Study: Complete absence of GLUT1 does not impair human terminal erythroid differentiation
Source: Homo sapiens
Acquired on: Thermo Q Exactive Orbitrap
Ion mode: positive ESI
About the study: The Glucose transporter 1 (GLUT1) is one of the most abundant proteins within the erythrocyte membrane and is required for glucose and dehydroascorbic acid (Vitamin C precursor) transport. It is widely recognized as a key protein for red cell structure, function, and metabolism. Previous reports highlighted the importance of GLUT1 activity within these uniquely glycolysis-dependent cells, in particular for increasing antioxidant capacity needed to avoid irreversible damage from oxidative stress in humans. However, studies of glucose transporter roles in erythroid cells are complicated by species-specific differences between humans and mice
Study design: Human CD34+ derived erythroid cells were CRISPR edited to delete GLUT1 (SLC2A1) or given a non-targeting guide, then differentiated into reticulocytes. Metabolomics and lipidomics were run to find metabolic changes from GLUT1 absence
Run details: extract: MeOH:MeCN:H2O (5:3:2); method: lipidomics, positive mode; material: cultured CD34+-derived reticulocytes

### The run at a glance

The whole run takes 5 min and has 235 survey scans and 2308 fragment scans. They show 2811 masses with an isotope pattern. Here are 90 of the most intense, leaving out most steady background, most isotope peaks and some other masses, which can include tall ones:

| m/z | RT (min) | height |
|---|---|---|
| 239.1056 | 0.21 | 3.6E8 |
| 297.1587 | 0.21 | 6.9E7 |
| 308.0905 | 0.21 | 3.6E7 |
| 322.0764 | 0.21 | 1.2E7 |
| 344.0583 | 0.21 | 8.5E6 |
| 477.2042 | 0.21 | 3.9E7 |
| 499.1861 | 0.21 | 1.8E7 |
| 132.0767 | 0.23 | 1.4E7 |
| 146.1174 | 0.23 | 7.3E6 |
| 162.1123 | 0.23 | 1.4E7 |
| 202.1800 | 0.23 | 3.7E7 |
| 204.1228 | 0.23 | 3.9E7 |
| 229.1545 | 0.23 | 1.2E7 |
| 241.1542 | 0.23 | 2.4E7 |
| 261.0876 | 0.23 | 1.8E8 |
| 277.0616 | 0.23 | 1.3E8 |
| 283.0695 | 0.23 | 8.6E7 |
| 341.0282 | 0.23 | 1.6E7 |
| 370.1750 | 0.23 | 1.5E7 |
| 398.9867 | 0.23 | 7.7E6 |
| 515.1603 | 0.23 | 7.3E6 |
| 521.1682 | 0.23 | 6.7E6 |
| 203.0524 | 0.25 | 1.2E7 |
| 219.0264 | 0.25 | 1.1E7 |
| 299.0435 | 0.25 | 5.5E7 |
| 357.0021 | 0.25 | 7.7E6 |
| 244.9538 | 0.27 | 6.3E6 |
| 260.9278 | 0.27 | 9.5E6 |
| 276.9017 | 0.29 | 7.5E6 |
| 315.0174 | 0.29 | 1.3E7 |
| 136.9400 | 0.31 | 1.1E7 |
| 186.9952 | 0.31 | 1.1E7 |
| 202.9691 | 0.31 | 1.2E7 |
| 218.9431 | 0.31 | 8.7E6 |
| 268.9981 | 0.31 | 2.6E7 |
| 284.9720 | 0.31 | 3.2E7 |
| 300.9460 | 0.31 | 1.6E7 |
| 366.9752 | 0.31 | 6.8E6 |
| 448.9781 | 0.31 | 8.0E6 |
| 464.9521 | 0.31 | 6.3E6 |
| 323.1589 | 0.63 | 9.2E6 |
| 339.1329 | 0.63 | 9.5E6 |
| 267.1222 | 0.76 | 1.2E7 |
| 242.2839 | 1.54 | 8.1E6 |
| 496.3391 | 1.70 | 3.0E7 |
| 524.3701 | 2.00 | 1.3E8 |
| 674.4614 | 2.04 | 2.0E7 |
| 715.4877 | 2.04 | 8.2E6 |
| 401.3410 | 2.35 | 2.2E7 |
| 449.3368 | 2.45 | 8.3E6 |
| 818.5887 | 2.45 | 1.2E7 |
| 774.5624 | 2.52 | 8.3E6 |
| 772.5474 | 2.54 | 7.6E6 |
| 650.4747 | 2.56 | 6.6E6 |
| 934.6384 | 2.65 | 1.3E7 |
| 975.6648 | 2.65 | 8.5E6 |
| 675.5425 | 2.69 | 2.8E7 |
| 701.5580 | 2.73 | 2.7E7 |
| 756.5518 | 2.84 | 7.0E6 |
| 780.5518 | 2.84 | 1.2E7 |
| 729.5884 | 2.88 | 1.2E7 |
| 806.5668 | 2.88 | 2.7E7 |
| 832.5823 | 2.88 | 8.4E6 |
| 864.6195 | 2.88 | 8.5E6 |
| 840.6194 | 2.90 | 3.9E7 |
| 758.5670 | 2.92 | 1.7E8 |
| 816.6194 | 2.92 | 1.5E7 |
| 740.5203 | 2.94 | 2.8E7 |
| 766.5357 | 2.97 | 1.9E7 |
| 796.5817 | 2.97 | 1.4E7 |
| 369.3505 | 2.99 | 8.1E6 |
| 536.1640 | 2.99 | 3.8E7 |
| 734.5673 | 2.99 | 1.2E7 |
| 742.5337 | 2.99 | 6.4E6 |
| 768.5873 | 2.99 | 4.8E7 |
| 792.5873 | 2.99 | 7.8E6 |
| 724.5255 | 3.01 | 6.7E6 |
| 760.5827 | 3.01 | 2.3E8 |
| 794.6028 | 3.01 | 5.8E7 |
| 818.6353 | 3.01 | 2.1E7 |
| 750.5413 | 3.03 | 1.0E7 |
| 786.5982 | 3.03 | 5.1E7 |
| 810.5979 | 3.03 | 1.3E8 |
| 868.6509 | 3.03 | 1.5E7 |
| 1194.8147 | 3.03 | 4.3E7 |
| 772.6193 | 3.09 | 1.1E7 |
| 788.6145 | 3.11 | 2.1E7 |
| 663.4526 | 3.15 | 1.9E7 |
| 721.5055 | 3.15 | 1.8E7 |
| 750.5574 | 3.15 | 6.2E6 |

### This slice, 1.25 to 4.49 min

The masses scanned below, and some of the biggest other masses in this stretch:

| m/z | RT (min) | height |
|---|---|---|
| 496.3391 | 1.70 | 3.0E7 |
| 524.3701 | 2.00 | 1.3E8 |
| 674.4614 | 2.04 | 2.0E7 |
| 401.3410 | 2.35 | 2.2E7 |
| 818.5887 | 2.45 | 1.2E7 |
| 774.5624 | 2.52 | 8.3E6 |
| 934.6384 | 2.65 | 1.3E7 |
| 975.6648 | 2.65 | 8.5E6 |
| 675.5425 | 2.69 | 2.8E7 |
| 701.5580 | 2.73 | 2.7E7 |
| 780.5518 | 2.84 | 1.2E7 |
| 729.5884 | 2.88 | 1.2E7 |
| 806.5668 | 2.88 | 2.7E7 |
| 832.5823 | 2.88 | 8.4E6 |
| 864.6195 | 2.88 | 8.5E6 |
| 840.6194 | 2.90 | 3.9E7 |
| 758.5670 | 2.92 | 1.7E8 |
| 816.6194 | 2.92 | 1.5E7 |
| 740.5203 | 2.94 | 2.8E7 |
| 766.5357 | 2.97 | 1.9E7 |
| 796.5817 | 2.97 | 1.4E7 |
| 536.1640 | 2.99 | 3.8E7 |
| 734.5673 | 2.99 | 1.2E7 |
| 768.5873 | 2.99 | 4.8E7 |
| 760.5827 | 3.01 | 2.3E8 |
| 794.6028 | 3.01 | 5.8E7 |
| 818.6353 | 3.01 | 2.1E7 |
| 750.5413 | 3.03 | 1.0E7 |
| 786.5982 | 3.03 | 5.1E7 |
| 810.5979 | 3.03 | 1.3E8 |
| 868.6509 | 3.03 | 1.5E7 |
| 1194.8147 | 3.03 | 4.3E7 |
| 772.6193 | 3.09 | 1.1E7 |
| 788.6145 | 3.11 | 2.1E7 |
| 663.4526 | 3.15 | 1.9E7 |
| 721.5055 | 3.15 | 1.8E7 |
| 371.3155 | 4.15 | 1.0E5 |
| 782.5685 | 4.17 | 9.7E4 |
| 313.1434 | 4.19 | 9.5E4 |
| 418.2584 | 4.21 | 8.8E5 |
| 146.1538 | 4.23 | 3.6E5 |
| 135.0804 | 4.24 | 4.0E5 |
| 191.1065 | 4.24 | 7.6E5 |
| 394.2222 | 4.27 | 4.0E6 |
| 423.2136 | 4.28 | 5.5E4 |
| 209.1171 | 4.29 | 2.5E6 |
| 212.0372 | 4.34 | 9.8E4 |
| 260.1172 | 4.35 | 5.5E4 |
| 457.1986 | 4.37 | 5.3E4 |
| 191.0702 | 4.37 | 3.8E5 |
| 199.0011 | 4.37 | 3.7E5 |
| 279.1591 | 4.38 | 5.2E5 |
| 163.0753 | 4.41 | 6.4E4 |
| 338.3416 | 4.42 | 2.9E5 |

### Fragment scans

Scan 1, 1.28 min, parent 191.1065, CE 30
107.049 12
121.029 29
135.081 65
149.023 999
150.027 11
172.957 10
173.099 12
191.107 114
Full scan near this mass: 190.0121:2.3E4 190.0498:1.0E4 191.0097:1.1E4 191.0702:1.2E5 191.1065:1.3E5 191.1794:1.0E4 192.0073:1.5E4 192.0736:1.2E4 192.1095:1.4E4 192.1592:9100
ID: Composition C12H15O2+; not identified further. Another ion of the same compound would help confirm this. Much of the strong signal is not assigned to this ion. The spectrum may be mixed.

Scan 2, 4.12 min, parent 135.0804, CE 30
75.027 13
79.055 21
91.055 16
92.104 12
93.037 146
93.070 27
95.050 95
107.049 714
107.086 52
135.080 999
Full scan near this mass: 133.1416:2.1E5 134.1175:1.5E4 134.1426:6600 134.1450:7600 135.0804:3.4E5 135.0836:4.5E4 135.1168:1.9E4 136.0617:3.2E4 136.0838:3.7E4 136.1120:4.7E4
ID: Composition C9H11O+; not identified further. Class: Phenol ethers.
Assigned peaks:
  m/z 135.080 precursor
  m/z 107.086 C8H11+
  m/z 107.049 C7H7O+
  m/z 95.050 C6H7O+

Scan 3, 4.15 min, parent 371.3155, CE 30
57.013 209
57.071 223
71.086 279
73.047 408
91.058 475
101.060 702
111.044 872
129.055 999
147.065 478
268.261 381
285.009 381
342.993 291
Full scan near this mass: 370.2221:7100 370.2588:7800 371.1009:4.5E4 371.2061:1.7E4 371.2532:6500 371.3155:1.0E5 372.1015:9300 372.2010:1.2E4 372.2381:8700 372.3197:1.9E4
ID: [M+H]+ of C22H42O4. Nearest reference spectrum Di(2-ethylhexyl) adipate, CCCCC(CC)COC(=O)CCCCC(=O)OCC(CC)CCCC; the fit is partial, so an isomer is as likely. Belongs to Lipids and lipid-like molecules > Fatty Acyls.
Assigned peaks:
  m/z 147.065 C6H11O4+
  m/z 129.055 C6H9O3+
  m/z 111.044 C6H7O2+
  m/z 101.060 C5H9O2+
  m/z 71.086 C5H11+
  m/z 57.071 C4H9+

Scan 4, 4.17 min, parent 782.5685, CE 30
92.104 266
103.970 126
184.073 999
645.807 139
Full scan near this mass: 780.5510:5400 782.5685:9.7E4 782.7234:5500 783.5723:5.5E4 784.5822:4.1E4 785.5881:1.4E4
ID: Composition C42H82NNaO8P+; not identified further. Class: Glycerophospholipids. Another ion of the same compound would help confirm this.

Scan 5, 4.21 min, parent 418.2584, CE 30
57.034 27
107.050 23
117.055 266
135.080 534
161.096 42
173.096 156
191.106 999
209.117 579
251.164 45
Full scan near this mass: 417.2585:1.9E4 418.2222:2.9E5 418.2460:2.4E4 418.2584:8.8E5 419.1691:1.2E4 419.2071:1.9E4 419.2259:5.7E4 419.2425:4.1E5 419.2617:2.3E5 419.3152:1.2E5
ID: Ion C24H36NO5+, likely [M+NH4]+ of C24H32O5; structure open. Class: Benzene and substituted derivatives.
Assigned peaks:
  m/z 209.117 C12H17O3+
  m/z 191.106 C12H15O2+
  m/z 173.096 C12H13O+
  m/z 161.096 C11H13O+
  m/z 135.080 C9H11O+
  m/z 117.055 C5H9O3+
Candidates for C24H32O5 [M+NH4]+, with the chance of each:
  27% CCCOCC(O)COc1ccc(C(C)(C)c2ccc(OCC3CO3)cc2)cc1
  16% CC(C)OCC(O)COc1ccc(C(C)(C)c2ccc(OCC3CO3)cc2)cc1 (in silico)
  57% something else

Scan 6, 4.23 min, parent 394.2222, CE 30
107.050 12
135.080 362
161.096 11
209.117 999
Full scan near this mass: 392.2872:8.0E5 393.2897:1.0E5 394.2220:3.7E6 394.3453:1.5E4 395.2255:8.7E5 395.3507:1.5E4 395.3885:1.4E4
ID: [M+NH4]+ of C21H28O6: Bisphenol A bis(2,3-dihydroxypropyl) ether, CC(C)(c1ccc(OCC(O)CO)cc1)c1ccc(OCC(O)CO)cc1. Class: Benzene and substituted derivatives.
Assigned peaks:
  m/z 209.117 C12H17O3+ (*C(C)(C)c1ccc(OCC(O)CO)cc1)
  m/z 135.080 C9H11O+
Candidates for C21H28O6 [M+NH4]+, with the chance of each:
  93% Bisphenol A bis(2,3-dihydroxypropyl) ether, CC(C)(c1ccc(OCC(O)CO)cc1)c1ccc(OCC(O)CO)cc1
  7% something else

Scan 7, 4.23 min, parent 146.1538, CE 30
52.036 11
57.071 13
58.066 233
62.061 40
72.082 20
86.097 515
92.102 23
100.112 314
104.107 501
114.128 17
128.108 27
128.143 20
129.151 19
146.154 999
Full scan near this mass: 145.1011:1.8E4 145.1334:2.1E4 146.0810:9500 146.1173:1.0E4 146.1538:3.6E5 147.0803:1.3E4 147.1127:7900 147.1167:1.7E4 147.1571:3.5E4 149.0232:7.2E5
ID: Ion C8H20NO+, likely [M+H]+ of C8H19NO; structure open. Class: Organonitrogen compounds.
Assigned peaks:
  m/z 146.154 precursor
  m/z 104.107 C5H14NO+
  m/z 100.112 C6H14N+
  m/z 86.097 C5H12N+
  m/z 62.061 C2H8NO+
  m/z 58.066 C3H8N+
Candidates for C8H19NO [M+H]+, with the chance of each:
  31% N-ethyl-N-propylpropan-1-amine oxide, CCC[N+]([O-])(CC)CCC
  6% CCCC[N+](C)([O-])CCC (in silico)
  63% something else

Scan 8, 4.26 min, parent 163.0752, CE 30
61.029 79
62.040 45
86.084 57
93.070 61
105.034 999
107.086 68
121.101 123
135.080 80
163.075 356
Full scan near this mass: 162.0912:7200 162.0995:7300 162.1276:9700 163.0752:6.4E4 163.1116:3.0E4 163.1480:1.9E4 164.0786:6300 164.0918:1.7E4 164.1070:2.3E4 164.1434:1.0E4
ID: Composition C10H11O2+; not identified further.
Assigned peaks:
  m/z 163.075 precursor
  m/z 135.080 C9H11O+
  m/z 107.086 C8H11+
  m/z 105.034 C7H5O+
  m/z 93.070 C7H9+
  m/z 61.029 C2H5O2+
Candidates for C10H10O2 [M+H]+, with the chance of each:
  38% Allyl benzoate, C=CCOC(=O)c1ccccc1
  10% Benzoylacetone, CC(=O)CC(=O)c1ccccc1
  6% cyclopropyl benzoate, O=C(OC1CC1)c1ccccc1
  46% something else

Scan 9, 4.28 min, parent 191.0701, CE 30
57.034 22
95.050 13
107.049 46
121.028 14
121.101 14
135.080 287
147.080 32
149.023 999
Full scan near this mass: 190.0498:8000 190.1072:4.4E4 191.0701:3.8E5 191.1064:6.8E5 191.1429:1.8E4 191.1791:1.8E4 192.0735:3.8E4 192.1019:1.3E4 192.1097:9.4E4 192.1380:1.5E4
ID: Composition C11H11O3+; not identified further.
Assigned peaks:
  m/z 149.023 C8H5O3+
  m/z 135.080 C9H11O+
  m/z 107.049 C7H7O+
Candidates for C11H12O4 [M+H-H2O]+, with the chance of each:
  34% 2-propoxycarbonylbenzoic acid, CCCOC(=O)c1ccccc1C(=O)O
  66% something else

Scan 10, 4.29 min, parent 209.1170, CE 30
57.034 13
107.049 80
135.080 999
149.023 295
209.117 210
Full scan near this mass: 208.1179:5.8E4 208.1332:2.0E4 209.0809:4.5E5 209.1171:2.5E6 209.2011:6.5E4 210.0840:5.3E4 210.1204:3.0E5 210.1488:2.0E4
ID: Comes out with scan 6, which has this ion among its fragments, so it may be a piece broken off in the ion source. Without that clue: Composition C12H17O3+; not identified further. Possibly formed in the source.
Assigned peaks:
  m/z 209.117 precursor
  m/z 135.080 C9H11O+
  m/z 107.049 C7H7O+

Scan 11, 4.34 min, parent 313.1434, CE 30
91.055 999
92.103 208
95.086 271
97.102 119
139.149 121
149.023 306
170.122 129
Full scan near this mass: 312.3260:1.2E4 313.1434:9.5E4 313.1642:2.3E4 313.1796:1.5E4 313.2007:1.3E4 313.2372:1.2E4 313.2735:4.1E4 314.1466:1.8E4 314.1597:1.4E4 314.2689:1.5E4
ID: Likely Benzyl butyl phthalate, CCCCOC(=O)c1ccccc1C(=O)OCc1ccccc1 or a close isomer (C19H20O4, [M+H]+). Class: Benzene and substituted derivatives. The spectrum may be mixed.
Assigned peaks:
  m/z 149.023 C8H5O3+
  m/z 97.102 C7H13+
  m/z 95.086 C7H11+
  m/z 91.055 C7H7+

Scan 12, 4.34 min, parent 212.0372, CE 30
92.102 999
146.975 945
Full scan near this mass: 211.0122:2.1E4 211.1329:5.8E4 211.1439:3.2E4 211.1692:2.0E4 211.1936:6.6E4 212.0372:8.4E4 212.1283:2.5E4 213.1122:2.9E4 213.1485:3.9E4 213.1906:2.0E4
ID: Reads as iron adduct ion (FeC8H14NO2+). A better scan would help confirm this.

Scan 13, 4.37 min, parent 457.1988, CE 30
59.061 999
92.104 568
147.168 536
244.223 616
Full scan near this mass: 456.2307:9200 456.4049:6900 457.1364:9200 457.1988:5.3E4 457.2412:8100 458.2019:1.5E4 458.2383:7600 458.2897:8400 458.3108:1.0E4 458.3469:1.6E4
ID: Composition C24H34KO6+; not identified further. Another ion of the same compound would help confirm this. Much of the strong signal is not assigned to this ion.

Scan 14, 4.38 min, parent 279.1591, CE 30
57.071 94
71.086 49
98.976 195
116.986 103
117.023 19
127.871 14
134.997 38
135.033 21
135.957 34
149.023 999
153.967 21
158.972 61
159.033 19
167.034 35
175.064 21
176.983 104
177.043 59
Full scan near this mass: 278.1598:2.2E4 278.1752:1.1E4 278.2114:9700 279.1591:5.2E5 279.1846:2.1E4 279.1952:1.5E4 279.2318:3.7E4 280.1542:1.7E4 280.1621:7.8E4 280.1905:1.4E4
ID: [M+H]+ of C16H22O4; best candidate, uncertain: MEHP, CCCCC(CC)COC(=O)c1ccccc1C(=O)O. Class: Benzene and substituted derivatives.
Assigned peaks:
  m/z 149.023 C8H5O3+
  m/z 71.086 C5H11+
  m/z 57.071 C4H9+
Candidates for C16H22O4 [M+H]+, with the chance of each:
  55% MEHP, CCCCC(CC)COC(=O)c1ccccc1C(=O)O
  8% Dibutyl phthalate, CCCCOC(=O)c1ccccc1C(=O)OCCCC
  6% Octyl hydrogen phthalate, CCCCCCCCOC(=O)c1ccccc1C(=O)O
  4% Diisobutyl phthalate, CC(C)COC(=O)c1ccccc1C(=O)OCC(C)C
  27% something else

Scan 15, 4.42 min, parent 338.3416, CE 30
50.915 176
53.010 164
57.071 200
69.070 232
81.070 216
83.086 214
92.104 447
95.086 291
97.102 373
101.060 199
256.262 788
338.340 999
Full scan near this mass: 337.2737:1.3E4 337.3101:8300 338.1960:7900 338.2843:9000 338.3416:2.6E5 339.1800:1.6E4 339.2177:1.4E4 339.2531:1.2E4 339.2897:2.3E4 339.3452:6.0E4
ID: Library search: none. Formula: undetermined.

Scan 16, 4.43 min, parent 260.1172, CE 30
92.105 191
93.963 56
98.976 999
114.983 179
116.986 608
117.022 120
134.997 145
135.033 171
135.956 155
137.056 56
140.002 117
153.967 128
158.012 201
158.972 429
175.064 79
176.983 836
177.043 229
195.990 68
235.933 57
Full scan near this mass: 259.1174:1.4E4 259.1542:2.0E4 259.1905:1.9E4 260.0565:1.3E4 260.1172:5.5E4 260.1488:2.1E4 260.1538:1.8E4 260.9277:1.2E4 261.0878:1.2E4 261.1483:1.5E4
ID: Reads as calcium adduct ion (CaC10H22NO4+). The spectrum may be mixed.

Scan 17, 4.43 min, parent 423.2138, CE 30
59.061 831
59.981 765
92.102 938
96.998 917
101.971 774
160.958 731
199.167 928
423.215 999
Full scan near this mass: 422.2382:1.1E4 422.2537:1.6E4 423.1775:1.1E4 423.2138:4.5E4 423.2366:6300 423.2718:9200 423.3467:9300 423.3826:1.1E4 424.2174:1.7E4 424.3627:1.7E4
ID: Composition C24H32NaO5+; not identified further. Another ion of the same compound would help confirm this. Much of the strong signal is not assigned to this ion. The spectrum may be mixed.

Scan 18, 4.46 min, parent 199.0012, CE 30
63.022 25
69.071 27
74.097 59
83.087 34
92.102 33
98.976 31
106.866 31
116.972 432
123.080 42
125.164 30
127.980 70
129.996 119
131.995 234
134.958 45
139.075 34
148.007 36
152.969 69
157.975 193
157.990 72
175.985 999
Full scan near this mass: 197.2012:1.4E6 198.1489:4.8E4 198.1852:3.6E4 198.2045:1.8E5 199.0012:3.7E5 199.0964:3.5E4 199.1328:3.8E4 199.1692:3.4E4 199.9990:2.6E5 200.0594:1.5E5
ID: Likely inorganic or metal-containing ion.

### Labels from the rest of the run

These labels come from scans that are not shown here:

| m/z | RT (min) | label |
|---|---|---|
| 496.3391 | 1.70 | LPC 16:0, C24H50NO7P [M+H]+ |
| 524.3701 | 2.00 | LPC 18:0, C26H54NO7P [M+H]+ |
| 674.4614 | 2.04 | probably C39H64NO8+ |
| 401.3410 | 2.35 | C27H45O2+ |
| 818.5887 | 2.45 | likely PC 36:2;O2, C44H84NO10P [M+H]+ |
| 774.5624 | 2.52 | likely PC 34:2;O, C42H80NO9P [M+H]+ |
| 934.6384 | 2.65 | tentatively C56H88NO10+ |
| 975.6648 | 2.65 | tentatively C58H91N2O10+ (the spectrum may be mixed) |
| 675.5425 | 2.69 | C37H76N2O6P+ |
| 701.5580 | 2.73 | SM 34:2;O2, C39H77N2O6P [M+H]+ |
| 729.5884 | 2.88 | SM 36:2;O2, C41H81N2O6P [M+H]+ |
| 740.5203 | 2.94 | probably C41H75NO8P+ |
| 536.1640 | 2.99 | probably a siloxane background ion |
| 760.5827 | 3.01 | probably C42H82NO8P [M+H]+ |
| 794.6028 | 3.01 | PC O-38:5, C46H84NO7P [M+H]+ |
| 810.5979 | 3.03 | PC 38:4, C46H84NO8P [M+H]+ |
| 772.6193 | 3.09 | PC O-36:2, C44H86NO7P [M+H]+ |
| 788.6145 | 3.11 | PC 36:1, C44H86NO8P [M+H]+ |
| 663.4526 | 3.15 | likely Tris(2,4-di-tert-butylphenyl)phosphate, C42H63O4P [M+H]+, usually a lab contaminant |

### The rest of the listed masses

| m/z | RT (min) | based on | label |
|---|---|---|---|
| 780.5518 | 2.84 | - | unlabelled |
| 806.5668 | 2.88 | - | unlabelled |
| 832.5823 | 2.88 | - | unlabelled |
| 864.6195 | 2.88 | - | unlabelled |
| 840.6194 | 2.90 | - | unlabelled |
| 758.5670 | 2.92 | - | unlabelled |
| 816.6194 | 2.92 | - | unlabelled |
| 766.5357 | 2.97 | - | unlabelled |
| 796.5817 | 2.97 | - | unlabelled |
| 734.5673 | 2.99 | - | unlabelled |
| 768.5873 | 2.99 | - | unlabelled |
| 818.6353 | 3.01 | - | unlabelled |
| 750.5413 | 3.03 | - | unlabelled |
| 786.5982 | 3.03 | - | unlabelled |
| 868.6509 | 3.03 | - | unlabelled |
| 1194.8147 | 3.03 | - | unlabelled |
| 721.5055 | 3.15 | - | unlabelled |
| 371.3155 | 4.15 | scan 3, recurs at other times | tentatively Di(2-ethylhexyl) adipate or an isomer, C22H42O4 [M+H]+, usually a lab contaminant (perhaps background, or a peak's tail) |
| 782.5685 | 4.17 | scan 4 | probably C42H82NNaO8P+ |
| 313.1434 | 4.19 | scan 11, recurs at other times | likely Benzyl butyl phthalate or an isomer, C19H20O4 [M+H]+ (the spectrum may be mixed), usually a lab contaminant (perhaps background, or a peak's tail) |
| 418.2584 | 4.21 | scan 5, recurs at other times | probably C24H32O5 [M+NH4]+ (perhaps background, or a peak's tail) |
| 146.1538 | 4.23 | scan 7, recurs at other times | probably C8H19NO [M+H]+ (perhaps background, or a peak's tail) |
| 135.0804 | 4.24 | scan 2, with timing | C9H11O+, probably an in-source fragment of the molecule that gives 394.2222 (Bisphenol A bis(2,3-dihydroxypropyl) ether), usually a lab contaminant |
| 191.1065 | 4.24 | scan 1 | probably C12H15O2+ (the spectrum may be mixed) |
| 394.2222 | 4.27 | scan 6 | Bisphenol A bis(2,3-dihydroxypropyl) ether, C21H28O6 [M+NH4]+, usually a lab contaminant |
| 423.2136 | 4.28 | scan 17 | probably C24H32NaO5+ (the spectrum may be mixed) |
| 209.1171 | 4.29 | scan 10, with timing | C12H17O3+, probably an in-source fragment of the molecule that gives 394.2222 (Bisphenol A bis(2,3-dihydroxypropyl) ether), usually a lab contaminant |
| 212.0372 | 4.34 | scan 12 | probably an iron adduct ion |
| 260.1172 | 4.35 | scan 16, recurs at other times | probably a calcium adduct ion (perhaps background, or a peak's tail) |
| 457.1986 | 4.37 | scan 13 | probably C24H34KO6+ (the spectrum may be mixed) |
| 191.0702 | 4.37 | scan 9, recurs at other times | C11H11O3+ (perhaps background, or a peak's tail) |
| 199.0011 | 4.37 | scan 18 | probably an inorganic or metal-containing ion |
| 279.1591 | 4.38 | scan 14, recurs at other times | tentatively MEHP, C16H22O4 [M+H]+, usually a lab contaminant (perhaps background, or a peak's tail) |
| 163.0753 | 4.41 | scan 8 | C10H11O2+ |
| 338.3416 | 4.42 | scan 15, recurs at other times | unlabelled (perhaps background, or a peak's tail) |

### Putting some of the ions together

- At 4.27 min, 3 masses probably come from one molecule, Bisphenol A bis(2,3-dihydroxypropyl) ether (C21H28O6), usually a lab contaminant: 394.2222 [M+NH4]+, 135.0804 fragment and 209.1171 fragment.